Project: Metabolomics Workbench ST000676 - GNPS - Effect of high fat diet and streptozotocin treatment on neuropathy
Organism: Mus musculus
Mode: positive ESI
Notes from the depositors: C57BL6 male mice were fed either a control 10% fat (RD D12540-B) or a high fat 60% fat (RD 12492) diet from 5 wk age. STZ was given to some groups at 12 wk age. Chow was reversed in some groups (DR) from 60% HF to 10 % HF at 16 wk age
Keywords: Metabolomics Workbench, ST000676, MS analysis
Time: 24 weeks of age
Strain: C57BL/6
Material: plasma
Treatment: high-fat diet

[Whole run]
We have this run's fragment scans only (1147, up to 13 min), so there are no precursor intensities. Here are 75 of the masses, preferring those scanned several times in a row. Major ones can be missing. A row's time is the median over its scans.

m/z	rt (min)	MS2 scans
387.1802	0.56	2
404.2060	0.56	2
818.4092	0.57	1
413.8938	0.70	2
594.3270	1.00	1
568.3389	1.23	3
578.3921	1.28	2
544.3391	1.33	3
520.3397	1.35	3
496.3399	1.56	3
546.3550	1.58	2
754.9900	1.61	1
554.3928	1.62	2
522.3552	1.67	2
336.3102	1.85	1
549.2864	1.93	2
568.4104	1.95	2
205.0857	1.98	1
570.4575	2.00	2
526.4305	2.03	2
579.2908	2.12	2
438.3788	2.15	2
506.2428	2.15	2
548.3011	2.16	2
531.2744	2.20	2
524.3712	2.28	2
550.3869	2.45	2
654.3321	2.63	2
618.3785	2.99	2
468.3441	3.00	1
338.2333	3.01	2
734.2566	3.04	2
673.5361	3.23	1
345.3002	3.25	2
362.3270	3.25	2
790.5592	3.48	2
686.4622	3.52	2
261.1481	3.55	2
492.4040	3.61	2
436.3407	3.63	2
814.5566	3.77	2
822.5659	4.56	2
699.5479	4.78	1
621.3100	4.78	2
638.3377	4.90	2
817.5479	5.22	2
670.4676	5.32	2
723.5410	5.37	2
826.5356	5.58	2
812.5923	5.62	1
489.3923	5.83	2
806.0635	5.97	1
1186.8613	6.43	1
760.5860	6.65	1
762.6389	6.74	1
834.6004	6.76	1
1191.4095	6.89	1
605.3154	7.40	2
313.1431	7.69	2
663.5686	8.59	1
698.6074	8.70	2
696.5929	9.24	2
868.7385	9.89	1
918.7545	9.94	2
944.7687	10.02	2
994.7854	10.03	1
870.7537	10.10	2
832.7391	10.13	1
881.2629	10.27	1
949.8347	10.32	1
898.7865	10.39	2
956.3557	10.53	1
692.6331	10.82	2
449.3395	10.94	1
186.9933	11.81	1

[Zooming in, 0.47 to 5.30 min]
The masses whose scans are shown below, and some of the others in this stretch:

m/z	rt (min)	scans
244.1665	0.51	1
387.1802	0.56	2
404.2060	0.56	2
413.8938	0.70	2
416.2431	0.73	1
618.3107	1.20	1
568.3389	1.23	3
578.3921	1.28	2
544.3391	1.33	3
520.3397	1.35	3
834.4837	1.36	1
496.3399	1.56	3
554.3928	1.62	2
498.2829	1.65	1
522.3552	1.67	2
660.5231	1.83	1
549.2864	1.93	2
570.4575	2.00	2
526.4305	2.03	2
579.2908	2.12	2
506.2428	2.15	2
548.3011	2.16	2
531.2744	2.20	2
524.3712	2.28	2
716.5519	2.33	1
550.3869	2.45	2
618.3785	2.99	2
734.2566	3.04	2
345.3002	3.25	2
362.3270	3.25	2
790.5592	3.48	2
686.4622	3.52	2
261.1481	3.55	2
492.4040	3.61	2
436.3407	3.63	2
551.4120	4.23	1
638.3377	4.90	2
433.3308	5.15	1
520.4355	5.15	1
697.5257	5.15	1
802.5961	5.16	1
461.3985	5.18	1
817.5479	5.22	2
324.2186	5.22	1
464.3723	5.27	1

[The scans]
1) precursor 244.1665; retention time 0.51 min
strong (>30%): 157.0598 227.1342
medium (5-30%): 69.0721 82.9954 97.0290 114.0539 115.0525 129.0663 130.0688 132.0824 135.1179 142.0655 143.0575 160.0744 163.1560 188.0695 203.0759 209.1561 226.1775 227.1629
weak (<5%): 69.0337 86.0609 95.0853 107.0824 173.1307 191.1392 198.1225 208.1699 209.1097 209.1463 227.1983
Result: Likely formula C11H18N2O3 ([M+NH4]+, ion C11H22N3O3+). This scan alone may not settle the call. Confidence 0.70.
Ranked candidates for C11H18N2O3 [M+NH4]+: pentobarbital, CCCC(C)C1(CC)C(=O)NC(=O)NC1=O (12%); 5-ethyl-5-pentan-3-yl-1,3-diazinane-2,4,6-trione, CCC(CC)C1(CC)C(=O)NC(=O)NC1=O (7%); 5-ethyl-5-(2-methylbutan-2-yl)-1,3-diazinane-2,4,6-trione, CCC(C)(C)C1(CC)C(=O)NC(=O)NC1=O (4%); other (77%)
Peak assignments: 157.0598: C6H9N2O3+; 129.0663: C5H9N2O2+; 114.0539: C5H8NO2+; 97.0290: C5H5O2+; 95.0853: C7H11+; 69.0337: C4H5O+

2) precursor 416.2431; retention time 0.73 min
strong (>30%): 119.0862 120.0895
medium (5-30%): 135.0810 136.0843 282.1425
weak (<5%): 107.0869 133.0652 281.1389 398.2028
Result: Low-mass fragments fit 135.0810 C9H11O+, 119.0862 C9H11+.

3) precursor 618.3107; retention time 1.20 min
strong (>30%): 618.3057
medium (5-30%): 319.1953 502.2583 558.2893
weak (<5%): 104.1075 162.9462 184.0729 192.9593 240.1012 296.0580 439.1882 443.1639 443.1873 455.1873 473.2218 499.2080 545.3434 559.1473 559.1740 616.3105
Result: Precursor loses C2H4O2 to 558.2893. Low-mass fragments fit 104.1075 C5H14NO+. Commonly read as 104.1075 (choline), though other structures fit.

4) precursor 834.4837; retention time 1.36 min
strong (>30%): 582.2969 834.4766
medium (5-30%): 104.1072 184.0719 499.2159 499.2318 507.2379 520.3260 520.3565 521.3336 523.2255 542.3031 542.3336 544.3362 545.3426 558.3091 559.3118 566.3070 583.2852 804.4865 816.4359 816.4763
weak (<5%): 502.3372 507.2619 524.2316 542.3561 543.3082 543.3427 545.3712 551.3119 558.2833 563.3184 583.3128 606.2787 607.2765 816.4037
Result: Precursor loses H2O to 816.4763. Low-mass fragments fit 104.1072 C5H14NO+. Commonly read as 104.1072 (choline), though other structures fit.

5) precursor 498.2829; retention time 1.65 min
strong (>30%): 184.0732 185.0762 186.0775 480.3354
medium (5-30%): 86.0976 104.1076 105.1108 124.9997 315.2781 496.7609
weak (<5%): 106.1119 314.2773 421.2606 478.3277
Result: A weak lead: PC 14:0;O, C22H44NO9P, [M+H]+.

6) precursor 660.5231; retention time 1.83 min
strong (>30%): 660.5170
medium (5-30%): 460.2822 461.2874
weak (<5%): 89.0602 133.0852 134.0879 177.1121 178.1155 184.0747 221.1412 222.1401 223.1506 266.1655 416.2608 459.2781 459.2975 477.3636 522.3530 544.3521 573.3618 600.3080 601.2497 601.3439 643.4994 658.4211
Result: Precursor loses NH3 to 643.4994. Low-mass fragments fit 89.0602 C4H9O2+. Formula candidates: C40H70NO6+ 0.15.

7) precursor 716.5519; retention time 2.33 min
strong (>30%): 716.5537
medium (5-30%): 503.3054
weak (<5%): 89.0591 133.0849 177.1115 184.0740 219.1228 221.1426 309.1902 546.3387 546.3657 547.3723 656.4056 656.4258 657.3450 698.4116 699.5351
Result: Best ion formula, uncertain: C36H78NO12+. This scan alone may not settle the call. Confidence 0.73.
Ranked candidates for C36H74O12 [M+NH4]+: CCCCCCCCCCCCCCOCCOCCOCCOCCOCCOCCOCCOCCOCCOCCOCCO (30%); other (70%)
Peak assignments: 716.5537: C36H78NO12+ (precursor); 503.3054: C22H47O12+; 309.1902: C14H29O7+; 219.1228: C10H19O5+; 177.1115: C8H17O4+; 133.0849: C6H13O3+; 89.0591: C4H9O2+

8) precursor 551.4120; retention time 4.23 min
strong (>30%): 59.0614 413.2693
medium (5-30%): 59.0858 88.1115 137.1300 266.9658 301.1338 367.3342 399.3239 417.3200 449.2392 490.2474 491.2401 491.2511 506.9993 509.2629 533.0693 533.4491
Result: Low-mass fragments fit 88.1115 C5H14N+, 59.0858 C4H11+, 59.0614 C2H7N2+.

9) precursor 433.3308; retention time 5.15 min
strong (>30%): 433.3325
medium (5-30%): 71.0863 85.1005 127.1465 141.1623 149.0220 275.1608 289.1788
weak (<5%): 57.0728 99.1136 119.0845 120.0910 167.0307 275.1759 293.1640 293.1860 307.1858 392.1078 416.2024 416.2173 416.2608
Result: The ion is C27H45O4+. This scan alone may not settle the call.

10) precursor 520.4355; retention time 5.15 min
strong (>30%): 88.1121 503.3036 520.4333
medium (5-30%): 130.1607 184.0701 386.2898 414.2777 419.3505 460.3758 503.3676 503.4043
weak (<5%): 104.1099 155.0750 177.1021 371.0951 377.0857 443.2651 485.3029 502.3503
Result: Best ion formula, uncertain: C32H58NO4+. Confidence 0.56.
Peak assignments: 520.4333: C32H58NO4+ (precursor); 460.3758: C29H50NO3+; 419.3505: C27H47O3+; 88.1121: C5H14N+

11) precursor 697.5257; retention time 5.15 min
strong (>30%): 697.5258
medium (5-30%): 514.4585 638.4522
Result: Likely formula C37H75N2O6P ([M+Na]+, ion C37H75N2NaO6P+). Confidence 0.88.
Peak assignments: 697.5258: C37H75N2NaO6P+ (precursor); 638.4522: C34H66NNaO6P+

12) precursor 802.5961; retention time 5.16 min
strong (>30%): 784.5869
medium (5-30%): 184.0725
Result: Likely the lipid PC 36:2;O (C44H84NO9P, [M+H]+). This scan alone may not settle the call. Confidence 0.73.
Peak assignments: 784.5869: C44H83NO8P+; 184.0725: C5H15NO4P+

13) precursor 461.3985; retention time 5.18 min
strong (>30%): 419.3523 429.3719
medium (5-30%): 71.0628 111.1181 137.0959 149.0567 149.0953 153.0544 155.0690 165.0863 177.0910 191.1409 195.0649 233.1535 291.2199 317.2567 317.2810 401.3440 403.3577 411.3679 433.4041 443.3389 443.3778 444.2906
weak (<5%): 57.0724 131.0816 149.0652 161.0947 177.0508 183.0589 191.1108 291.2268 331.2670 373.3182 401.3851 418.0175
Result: Precursor loses CO to 433.4041, CH4O to 429.3719, C3H6 to 419.3523. Formula candidates: C30H53O3+ 0.57. Top candidate: [M+H]+ of C30H52O3. If C30H53O3+: assigned ions: 433.4041 C29H53O2+, 429.3719 C29H49O2+, 419.3523 C27H47O3+, 403.3577 C27H47O2+, 233.1535 C15H21O2+, 177.0910 C11H13O2+, 153.0544 C8H9O3+, 149.0953 C10H13O+, 137.0959 C9H13O+.

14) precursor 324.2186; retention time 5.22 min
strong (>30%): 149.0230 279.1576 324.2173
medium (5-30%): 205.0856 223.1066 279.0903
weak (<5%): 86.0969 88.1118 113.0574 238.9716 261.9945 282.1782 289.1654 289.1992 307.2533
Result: Best ion formula, uncertain: C18H30NO4+. This scan alone may not settle the call. Confidence 0.80.
Peak assignments: 324.2173: C18H30NO4+ (precursor); 279.1576: C16H23O4+; 149.0230: C8H5O3+; 88.1118: C5H14N+; 86.0969: C5H12N+

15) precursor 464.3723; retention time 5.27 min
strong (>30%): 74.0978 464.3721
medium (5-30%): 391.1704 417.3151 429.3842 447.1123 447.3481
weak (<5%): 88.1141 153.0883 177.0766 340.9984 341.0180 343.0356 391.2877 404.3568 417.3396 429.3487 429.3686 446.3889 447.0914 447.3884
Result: Best ion formula, uncertain: C28H50NO4+. This scan alone may not settle the call.

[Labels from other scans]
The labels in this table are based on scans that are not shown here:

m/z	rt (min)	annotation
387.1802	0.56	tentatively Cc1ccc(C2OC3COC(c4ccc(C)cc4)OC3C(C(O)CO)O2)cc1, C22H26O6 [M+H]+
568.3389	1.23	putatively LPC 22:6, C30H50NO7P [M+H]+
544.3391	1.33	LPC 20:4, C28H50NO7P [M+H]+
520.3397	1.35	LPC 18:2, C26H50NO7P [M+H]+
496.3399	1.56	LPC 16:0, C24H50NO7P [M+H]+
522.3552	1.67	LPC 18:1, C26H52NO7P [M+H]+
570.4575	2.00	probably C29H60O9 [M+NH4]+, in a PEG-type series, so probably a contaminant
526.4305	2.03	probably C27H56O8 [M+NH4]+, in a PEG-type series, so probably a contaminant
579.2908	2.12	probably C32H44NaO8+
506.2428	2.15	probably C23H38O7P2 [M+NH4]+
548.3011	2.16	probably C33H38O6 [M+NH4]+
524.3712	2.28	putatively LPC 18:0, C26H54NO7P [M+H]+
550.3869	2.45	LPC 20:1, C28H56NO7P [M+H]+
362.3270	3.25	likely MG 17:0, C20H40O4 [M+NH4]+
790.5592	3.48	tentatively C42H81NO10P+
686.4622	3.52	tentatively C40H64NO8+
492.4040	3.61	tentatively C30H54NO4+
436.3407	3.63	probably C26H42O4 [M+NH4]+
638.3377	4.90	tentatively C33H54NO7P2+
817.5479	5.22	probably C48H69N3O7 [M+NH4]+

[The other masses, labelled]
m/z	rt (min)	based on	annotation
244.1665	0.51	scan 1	probably C11H18N2O3 [M+NH4]+
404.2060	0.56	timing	probably [M+NH4]+ of the molecule that gives 387.1802 (C22H26O6)
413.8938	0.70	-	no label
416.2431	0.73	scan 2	no label
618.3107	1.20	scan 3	no label
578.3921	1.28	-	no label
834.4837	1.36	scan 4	no label
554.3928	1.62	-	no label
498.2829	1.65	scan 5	tentatively PC 14:0;O, C22H44NO9P [M+H]+
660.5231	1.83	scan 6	no label
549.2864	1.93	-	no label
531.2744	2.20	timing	probably [M+H]+ of the molecule that gives 548.3011 (C33H38O6)
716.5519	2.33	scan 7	tentatively C36H78NO12+, in a PEG-type series, so probably a contaminant
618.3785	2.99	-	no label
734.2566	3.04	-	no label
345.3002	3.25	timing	probably [M+H]+ of the molecule that gives 362.3270 (likely MG 17:0)
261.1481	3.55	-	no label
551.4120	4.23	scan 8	no label
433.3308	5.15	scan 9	probably C27H45O4+
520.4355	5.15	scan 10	tentatively C32H58NO4+
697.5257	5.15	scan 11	probably C37H75N2O6P [M+Na]+
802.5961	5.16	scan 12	likely PC 36:2;O, C44H84NO9P [M+H]+
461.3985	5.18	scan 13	no label
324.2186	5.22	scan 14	tentatively C18H30NO4+
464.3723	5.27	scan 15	tentatively C28H50NO4+

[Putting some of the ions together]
- At 0.56 min, 2 masses probably come from one molecule, tentatively Cc1ccc(C2OC3COC(c4ccc(C)cc4)OC3C(C(O)CO)O2)cc1 (C22H26O6): 387.1802 [M+H]+ and 404.2060 [M+NH4]+.
- At 2.16 min, 2 masses probably come from one molecule, C33H38O6: 548.3011 [M+NH4]+ and 531.2744 [M+H]+.
- At 3.25 min, 2 masses probably come from one molecule, likely MG 17:0 (C20H40O4): 362.3270 [M+NH4]+ and 345.3002 [M+H]+.